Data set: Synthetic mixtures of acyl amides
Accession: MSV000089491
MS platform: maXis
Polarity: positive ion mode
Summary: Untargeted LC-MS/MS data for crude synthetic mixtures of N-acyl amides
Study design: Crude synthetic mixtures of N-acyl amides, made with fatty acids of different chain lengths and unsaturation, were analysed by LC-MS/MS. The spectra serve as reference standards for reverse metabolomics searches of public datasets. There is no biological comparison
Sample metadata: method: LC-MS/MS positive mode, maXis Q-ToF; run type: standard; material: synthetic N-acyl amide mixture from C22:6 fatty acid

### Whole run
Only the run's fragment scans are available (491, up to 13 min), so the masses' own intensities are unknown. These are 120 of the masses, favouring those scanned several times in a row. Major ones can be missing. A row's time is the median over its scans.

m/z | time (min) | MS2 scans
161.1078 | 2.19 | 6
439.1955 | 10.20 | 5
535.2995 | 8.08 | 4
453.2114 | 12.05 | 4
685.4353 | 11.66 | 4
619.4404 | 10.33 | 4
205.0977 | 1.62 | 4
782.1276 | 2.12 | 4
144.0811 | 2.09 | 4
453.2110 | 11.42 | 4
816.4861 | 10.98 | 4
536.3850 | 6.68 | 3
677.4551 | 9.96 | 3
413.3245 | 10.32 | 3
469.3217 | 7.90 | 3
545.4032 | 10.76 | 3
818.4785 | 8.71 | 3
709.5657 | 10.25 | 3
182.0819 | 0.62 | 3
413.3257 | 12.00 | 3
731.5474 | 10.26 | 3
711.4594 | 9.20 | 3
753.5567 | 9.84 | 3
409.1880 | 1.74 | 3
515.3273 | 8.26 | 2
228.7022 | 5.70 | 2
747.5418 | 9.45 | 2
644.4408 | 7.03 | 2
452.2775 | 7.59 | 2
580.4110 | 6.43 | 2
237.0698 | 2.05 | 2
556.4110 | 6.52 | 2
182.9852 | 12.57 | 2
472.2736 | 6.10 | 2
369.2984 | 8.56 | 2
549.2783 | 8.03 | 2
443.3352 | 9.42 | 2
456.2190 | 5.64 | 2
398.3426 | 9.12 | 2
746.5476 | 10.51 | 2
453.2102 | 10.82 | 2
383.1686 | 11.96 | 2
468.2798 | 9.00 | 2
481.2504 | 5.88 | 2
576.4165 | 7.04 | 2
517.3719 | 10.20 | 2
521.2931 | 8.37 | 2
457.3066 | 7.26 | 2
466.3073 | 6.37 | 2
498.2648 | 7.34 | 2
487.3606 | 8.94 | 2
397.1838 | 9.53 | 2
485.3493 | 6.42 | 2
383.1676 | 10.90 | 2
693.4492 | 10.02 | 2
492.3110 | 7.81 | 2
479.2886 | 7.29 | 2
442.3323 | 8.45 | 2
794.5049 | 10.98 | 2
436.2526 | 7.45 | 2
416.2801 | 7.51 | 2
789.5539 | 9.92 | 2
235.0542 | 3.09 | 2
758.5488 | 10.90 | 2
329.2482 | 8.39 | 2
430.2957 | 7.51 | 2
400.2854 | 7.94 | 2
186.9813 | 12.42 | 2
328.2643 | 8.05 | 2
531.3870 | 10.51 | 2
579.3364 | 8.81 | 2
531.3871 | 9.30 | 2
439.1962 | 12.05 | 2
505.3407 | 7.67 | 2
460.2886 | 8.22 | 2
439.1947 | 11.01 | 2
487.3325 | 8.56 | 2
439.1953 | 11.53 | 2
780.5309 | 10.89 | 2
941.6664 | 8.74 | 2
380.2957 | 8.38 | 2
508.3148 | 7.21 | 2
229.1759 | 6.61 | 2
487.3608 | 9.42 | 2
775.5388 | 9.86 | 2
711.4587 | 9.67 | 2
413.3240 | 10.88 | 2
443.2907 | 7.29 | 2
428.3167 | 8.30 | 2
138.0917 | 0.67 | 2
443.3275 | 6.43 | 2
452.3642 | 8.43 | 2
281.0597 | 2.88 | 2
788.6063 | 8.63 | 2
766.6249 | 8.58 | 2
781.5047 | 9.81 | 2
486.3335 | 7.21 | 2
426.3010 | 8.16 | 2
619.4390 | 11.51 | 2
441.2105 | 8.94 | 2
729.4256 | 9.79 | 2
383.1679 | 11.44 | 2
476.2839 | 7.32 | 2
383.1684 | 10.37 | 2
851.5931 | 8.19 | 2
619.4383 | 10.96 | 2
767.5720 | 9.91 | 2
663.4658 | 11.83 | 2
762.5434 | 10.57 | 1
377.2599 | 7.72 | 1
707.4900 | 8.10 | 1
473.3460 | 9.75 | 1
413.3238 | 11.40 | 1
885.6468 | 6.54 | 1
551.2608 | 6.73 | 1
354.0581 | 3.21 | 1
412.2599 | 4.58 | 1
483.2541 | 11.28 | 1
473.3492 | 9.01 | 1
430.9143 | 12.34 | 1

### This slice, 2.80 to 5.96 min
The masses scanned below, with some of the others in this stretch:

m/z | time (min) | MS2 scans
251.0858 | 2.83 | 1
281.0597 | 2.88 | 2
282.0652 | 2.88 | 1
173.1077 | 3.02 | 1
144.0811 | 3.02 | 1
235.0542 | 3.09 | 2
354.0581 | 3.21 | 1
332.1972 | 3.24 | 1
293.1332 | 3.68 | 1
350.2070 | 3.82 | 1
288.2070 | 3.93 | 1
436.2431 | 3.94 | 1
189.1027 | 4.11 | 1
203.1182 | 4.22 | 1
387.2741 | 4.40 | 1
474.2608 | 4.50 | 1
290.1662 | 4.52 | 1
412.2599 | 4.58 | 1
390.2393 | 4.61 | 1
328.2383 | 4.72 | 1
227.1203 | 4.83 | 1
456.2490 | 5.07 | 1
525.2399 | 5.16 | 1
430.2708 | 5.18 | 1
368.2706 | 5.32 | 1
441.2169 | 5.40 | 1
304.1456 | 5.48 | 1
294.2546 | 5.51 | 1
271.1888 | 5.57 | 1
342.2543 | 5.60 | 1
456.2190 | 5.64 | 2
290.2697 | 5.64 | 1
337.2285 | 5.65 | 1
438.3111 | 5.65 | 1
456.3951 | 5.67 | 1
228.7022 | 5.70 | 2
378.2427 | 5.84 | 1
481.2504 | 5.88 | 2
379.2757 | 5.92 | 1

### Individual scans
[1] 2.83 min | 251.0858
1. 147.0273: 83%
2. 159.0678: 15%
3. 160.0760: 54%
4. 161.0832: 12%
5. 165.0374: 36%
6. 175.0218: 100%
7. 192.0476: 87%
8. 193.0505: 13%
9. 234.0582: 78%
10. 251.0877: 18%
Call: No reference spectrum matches. Formula: undetermined. Precursor loses NH3 to 234.0582.

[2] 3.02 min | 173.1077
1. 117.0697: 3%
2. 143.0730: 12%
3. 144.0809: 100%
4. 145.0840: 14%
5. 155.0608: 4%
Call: Composition C11H13N2+; not identified further. Class: Indoles and derivatives.
Annotated peaks:
  144.0809 = C10H10N+ (CH3N lost)
  143.0730 = C10H9N+•

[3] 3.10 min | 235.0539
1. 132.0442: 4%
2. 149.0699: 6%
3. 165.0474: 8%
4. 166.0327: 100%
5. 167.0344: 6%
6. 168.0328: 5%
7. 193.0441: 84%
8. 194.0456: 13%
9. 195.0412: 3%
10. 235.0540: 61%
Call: Composition C11H11N2O2S+; not identified further.
Annotated peaks:
  235.0540 = C11H11N2O2S+ (precursor)
  193.0441 = C9H9N2OS+ (C2H2O lost)
  166.0327 = C8H8NOS+ (C3H3NO lost)
  165.0474 = C8H9N2S+ (C3H2O2 lost)

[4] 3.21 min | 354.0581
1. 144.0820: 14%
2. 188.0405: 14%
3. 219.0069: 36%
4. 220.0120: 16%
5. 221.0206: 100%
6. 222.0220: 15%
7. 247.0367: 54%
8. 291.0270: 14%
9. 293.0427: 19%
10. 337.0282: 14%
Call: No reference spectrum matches. Formula: undetermined.

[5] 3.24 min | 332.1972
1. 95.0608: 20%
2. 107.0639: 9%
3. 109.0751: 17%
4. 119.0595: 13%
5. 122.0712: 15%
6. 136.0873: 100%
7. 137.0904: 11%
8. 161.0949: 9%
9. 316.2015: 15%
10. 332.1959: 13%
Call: Ion formula probably C18H26N3O3+.
Annotated peaks:
  332.1959 = C18H26N3O3+ (precursor)
  136.0873 = C7H10N3+
  122.0712 = C6H8N3+
  95.0608 = C5H7N2+

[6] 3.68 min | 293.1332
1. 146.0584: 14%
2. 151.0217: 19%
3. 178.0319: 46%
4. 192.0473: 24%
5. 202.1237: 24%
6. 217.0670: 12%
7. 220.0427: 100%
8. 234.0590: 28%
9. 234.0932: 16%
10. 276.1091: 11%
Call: Reads as calcium adduct ion (CaC11H27NO3S+).

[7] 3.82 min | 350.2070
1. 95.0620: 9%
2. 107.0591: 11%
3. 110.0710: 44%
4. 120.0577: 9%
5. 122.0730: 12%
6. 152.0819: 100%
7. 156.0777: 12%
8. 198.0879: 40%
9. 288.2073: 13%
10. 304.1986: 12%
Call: Ion C18H28N3O4+, likely [M+H]+ of C18H27N3O4; structure open.
Annotated peaks:
  288.2073 = C17H26N3O+ (CH2O3 lost)
  198.0879 = C8H12N3O3+
  156.0777 = C6H10N3O2+
  152.0819 = C7H10N3O+
  122.0730 = C8H10O+•
  110.0710 = C5H8N3+

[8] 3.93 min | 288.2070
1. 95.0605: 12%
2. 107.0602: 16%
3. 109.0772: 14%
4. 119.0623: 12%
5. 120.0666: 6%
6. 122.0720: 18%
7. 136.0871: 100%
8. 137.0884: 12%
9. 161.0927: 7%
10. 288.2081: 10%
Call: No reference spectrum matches. Ranked ion formulas (unconfirmed): C17H26N3O+ 0.13. Small ions: 136.0871 C7H10N3+, 107.0602 C6H7N2+, 95.0605 C5H7N2+.

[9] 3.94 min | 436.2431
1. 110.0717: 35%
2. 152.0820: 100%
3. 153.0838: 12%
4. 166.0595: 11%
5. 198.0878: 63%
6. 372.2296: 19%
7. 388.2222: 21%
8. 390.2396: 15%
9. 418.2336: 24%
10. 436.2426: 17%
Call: Ion formula probably C22H34N3O6+.
Annotated peaks:
  436.2426 = C22H34N3O6+ (precursor)
  418.2336 = C22H32N3O5+ (H2O lost)
  390.2396 = C21H32N3O4+ (CH2O2 lost)
  388.2222 = C21H30N3O4+ (CH4O2 lost)
  372.2296 = C21H30N3O3+ (CH2O2 + H2O lost)
  198.0878 = C8H12N3O3+
  152.0820 = C7H10N3O+
  110.0717 = C5H8N3+

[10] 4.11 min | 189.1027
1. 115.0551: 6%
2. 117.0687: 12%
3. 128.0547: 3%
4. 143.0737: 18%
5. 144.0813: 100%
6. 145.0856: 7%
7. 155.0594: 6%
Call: Tentatively N-[2-(1H-indol-3-yl)ethyl]formamide, O=CNCCc1c[nH]c2ccccc12 (C11H12N2O, [M+H]+). Class: Indoles and derivatives.
Annotated peaks:
  144.0813 = C10H10N+ (CH3NO lost)
  143.0737 = C10H9N+•
  115.0551 = C9H7+ (C2H6N2O lost)
Structure candidates for C11H12N2O [M+H]+, most likely first:
  N-[2-(1H-indol-3-yl)ethyl]formamide, O=CNCCc1c[nH]c2ccccc12 (55%)
  N-[1-(1H-indol-3-yl)ethyl]formamide, CC(NC=O)c1c[nH]c2ccccc12 (6%)
  other (39%)

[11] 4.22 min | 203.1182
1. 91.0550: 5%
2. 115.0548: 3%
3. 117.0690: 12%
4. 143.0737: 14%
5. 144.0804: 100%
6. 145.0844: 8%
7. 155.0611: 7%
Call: [M+H]+, C12H14N2O, CC(=O)NCCc1c[nH]c2ccccc12, N-Acetyltryptamine [level 2].
Annotated peaks:
  155.0611 = C10H7N2+
  144.0804 = C10H10N+ (C2H5NO lost)
  143.0737 = C10H9N+•
  117.0690 = C9H9+ (C3H6N2O lost)
  115.0548 = C9H7+ (C3H8N2O lost)
  91.0550 = C7H7+

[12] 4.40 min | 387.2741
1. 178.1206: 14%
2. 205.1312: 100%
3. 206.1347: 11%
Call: Composition C20H36N4NaO2+; not identified further.
Annotated peaks:
  205.1312 = C10H18N2NaO+
  178.1206 = C9H17NNaO+

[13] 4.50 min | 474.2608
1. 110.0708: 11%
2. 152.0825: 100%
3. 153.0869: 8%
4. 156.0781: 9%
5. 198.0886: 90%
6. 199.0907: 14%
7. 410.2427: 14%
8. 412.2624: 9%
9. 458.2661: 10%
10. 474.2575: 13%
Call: Ion formula probably C25H36N3O6+.
Annotated peaks:
  474.2575 = C25H36N3O6+ (precursor)
  410.2427 = C24H32N3O3+ (CH2O2 + H2O lost)
  152.0825 = C7H10N3O+
  110.0708 = C5H8N3+

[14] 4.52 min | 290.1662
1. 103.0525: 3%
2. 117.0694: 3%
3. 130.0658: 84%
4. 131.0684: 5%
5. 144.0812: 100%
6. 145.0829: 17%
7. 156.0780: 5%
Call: Ion C19H20N3+, likely [M+H]+ of C19H19N3; structure open. Class: Indoles and derivatives.
Annotated peaks:
  144.0812 = C10H10N+
  130.0658 = C9H8N+

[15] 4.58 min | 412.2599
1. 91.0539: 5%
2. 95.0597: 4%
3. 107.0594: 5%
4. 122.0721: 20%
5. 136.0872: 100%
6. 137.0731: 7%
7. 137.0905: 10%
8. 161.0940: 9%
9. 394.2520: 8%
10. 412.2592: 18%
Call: Ion C24H34N3O3+, likely [M+H]+ of C24H33N3O3; structure open.
Annotated peaks:
  412.2592 = C24H34N3O3+ (precursor)
  136.0872 = C7H10N3+
  122.0721 = C6H8N3+
  95.0597 = C5H7N2+
  91.0539 = C7H7+

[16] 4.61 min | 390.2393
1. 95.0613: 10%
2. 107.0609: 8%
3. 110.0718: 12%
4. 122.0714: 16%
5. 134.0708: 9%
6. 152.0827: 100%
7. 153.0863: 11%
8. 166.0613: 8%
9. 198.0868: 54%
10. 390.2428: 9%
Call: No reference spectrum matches. Formula: undetermined. Small ions: 134.0708 C7H8N3+, 122.0714 C6H8N3+, 107.0609 C6H7N2+.

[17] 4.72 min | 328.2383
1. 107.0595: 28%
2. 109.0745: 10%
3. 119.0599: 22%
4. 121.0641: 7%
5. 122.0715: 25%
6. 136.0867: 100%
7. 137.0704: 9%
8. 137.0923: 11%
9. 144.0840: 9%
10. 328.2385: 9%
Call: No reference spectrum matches. Ranked ion formulas (unconfirmed): C20H30N3O+ 0.32. Small ions: 136.0867 C7H10N3+, 122.0715 C6H8N3+, 119.0599 C7H7N2+.

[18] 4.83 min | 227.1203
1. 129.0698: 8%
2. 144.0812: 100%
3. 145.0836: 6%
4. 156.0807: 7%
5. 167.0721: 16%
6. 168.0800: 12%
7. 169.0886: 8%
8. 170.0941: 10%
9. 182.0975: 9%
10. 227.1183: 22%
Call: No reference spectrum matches. Formula: undetermined.

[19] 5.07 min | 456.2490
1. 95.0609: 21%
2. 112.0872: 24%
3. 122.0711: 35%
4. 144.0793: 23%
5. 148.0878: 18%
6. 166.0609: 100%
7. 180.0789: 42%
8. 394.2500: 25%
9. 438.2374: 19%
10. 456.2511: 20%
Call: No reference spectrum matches. Formula: undetermined. Precursor loses H2O to 438.2374. Small ions: 122.0711 C6H8N3+, 112.0872 C5H10N3+, 95.0609 C5H7N2+.

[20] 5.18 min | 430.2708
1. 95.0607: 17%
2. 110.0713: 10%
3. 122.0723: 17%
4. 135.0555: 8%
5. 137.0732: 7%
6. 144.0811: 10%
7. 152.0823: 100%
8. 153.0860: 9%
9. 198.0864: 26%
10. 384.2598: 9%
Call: Ion formula probably C24H36N3O4+.
Annotated peaks:
  152.0823 = C7H10N3O+
  144.0811 = C10H10N+
  135.0555 = C7H7N2O+
  122.0723 = C6H8N3+
  110.0713 = C5H8N3+
  95.0607 = C5H7N2+

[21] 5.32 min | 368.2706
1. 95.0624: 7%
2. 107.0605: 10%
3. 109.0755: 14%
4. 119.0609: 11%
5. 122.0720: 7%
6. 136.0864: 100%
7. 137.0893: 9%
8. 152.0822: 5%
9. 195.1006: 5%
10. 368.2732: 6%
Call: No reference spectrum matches. Ranked ion formulas (unconfirmed): C23H34N3O+ 0.31. Small ions: 152.0822 C7H10N3O+, 136.0864 C7H10N3+, 119.0609 C7H7N2+, 109.0755 C6H9N2+, 107.0605 C6H7N2+.

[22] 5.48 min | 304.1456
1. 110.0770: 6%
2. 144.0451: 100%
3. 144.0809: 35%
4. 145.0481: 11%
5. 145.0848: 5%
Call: Ion formula probably C19H18N3O+. Class: Indoles and derivatives.
Annotated peaks:
  144.0809 = C10H10N+
  144.0451 = C9H6NO+
Structure candidates for C19H17N3O [M+H]+, most likely first:
  O=C(NCCc1c[nH]c2ccccc12)c1ccc2cc[nH]c2c1 (33%)
  N-[2-(1H-indol-3-yl)ethyl]-1H-indole-3-carboxamide, O=C(NCCc1c[nH]c2ccccc12)c1c[nH]c2ccccc12 (7%)
  O=C(NCCc1c[nH]c2ccccc12)c1ccc2[nH]ccc2c1 (5%)
  other (55%)

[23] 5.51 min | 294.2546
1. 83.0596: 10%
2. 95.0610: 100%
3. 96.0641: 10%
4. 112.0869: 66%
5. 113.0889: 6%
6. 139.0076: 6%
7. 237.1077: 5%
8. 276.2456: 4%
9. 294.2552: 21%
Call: Ion C17H32N3O+, likely [M+H]+ of C17H31N3O; structure open. Class: Fatty Acyls.
Annotated peaks:
  294.2552 = C17H32N3O+ (precursor)
  112.0869 = C5H10N3+
  95.0610 = C5H7N2+
  83.0596 = C4H7N2+

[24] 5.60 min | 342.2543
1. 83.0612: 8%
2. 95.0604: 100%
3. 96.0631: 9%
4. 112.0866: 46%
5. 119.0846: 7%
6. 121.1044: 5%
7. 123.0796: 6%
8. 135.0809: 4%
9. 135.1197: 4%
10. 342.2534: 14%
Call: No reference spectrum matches. Ranked ion formulas (unconfirmed): C21H32N3O+ 0.86. Top candidate: [M+H]+ of C21H31N3O. Under C21H32N3O+: peaks explained: 135.0809 C9H11O+, 112.0866 C5H10N3+, 95.0604 C5H7N2+, 83.0612 C4H7N2+.

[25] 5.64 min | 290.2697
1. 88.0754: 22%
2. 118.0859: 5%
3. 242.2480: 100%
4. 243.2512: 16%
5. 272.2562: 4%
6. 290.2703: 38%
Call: Ion formula probably C16H36NO3+.
Annotated peaks:
  290.2703 = C16H36NO3+ (precursor)
  242.2480 = C15H32NO+ (CH4O2 lost)
  118.0859 = C5H12NO2+
  88.0754 = C4H10NO+
Structure candidates for C16H36NO3 [M]+, most likely first:
  dodecyl-hydroxy-bis(2-hydroxyethyl)azanium, CCCCCCCCCCCC[N+](O)(CCO)CCO (43%)
  other (57%)

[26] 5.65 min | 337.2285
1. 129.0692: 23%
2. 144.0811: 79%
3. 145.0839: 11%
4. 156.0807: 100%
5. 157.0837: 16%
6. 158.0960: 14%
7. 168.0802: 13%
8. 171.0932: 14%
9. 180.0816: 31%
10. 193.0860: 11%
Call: Ion formula probably C22H29N2O+. This scan alone may not settle the call.
Annotated peaks:
  180.0816 = C13H10N+
  168.0802 = C12H10N+
  158.0960 = C11H12N+
  156.0807 = C11H10N+
  144.0811 = C10H10N+
  129.0692 = C10H9+

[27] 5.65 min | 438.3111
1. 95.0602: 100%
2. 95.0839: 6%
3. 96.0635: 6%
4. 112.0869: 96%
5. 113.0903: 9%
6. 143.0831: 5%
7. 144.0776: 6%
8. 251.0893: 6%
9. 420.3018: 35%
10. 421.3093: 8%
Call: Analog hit: *NCCc1ncc[nH]1 with * = one 20:5 acyl chain | [M+H]+ | delta +42.0106 | +C2H2O. Formula C27H39N3O2, [M+H]+. The formula is firmer than the structure.
Annotated peaks:
  420.3018 = C27H38N3O+ (H2O lost)
  112.0869 = C5H10N3+
  95.0602 = C5H7N2+

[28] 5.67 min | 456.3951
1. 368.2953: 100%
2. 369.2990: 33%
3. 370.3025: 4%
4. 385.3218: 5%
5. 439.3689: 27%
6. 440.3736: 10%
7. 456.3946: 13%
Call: C29H49N3O, seen as [M+H]+: FA 22:6 amide of spermidine. Belongs to N-acyl amide.
Annotated peaks:
  456.3946 = C29H50N3O+ (precursor)
  439.3689 = C29H47N2O+ (NH3 lost)
  385.3218 = C25H41N2O+ (C4H9N lost)
  368.2953 = C25H38NO+ (C4H12N2 lost)

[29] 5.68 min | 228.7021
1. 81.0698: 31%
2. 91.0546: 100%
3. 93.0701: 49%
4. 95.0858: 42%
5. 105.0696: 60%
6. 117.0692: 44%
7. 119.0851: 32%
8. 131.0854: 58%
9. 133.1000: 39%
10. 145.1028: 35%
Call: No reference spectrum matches. Formula: undetermined.

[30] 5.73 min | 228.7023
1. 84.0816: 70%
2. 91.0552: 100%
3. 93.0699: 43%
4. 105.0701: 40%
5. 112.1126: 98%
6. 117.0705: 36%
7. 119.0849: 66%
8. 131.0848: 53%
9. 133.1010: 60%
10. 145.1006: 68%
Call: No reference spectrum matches. Formula: undetermined.

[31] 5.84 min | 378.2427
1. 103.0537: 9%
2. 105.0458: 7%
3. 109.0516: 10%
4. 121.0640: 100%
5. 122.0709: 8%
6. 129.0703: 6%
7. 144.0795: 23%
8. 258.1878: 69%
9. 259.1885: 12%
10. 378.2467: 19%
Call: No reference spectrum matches. Ranked ion formulas (unconfirmed): C17H36N3O4S+ 0.10. Small ions: 129.0703 C10H9+, 122.0709 C6H8N3+, 103.0537 C8H7+.

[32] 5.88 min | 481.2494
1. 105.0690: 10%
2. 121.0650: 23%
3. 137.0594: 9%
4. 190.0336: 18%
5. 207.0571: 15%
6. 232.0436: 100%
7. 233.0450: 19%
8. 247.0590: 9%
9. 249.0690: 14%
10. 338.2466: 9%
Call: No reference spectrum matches. Formula: undetermined. Small ions: 121.0650 C8H9O+.

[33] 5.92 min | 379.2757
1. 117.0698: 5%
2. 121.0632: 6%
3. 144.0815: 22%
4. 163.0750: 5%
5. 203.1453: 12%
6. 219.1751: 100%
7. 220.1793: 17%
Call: Ion C25H35N2O+, likely [M+H]+ of C25H34N2O; structure open. Class: Indoles and derivatives.
Annotated peaks:
  219.1751 = C15H23O+
  144.0815 = C10H10N+
  117.0698 = C9H9+
Structure candidates for C25H34N2O [M+H]+, most likely first:
  CC(C)(C)c1cc(CNCCc2c[nH]c3ccccc23)cc(C(C)(C)C)c1O (in silico) (21%)
  other (79%)

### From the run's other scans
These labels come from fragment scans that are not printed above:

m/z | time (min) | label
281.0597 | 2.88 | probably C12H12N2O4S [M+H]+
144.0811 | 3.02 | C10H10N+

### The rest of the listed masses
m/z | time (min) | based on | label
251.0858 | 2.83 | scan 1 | unlabelled
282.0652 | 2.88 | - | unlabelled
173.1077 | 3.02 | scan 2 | C11H13N2+
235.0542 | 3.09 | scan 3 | C11H11N2O2S+
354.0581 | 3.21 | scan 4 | unlabelled
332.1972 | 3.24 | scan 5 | tentatively C18H26N3O3+
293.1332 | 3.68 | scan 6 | probably a calcium adduct ion
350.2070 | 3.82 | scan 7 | probably C18H27N3O4 [M+H]+
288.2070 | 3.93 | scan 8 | unlabelled
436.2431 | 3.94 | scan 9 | tentatively C22H34N3O6+
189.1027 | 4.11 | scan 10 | tentatively N-[2-(1H-indol-3-yl)ethyl]formamide, C11H12N2O [M+H]+
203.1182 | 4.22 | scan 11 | putatively N-Acetyltryptamine, C12H14N2O [M+H]+
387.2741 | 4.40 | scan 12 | C20H36N4NaO2+
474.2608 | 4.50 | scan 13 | tentatively C25H36N3O6+
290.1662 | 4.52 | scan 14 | probably C19H19N3 [M+H]+
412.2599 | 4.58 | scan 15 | probably C24H33N3O3 [M+H]+
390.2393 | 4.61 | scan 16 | unlabelled
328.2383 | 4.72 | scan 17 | unlabelled
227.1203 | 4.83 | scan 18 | unlabelled
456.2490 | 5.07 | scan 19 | unlabelled
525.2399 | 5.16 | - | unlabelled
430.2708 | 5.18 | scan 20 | tentatively C24H36N3O4+
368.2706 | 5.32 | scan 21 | unlabelled
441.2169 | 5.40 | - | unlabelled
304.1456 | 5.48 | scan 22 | tentatively C19H18N3O+
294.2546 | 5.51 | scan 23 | probably C17H31N3O [M+H]+
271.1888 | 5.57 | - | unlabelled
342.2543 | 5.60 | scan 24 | unlabelled
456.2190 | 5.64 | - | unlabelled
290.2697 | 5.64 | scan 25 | tentatively C16H36NO3+
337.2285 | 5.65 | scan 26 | tentatively C22H29N2O+
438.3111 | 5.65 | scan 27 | probably C27H39N3O2 [M+H]+
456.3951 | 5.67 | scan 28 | putatively FA 22:6 amide of spermidine, C29H49N3O [M+H]+
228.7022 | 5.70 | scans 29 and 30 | unlabelled
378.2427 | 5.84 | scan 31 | unlabelled
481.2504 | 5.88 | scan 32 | unlabelled
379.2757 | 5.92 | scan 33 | probably C25H34N2O [M+H]+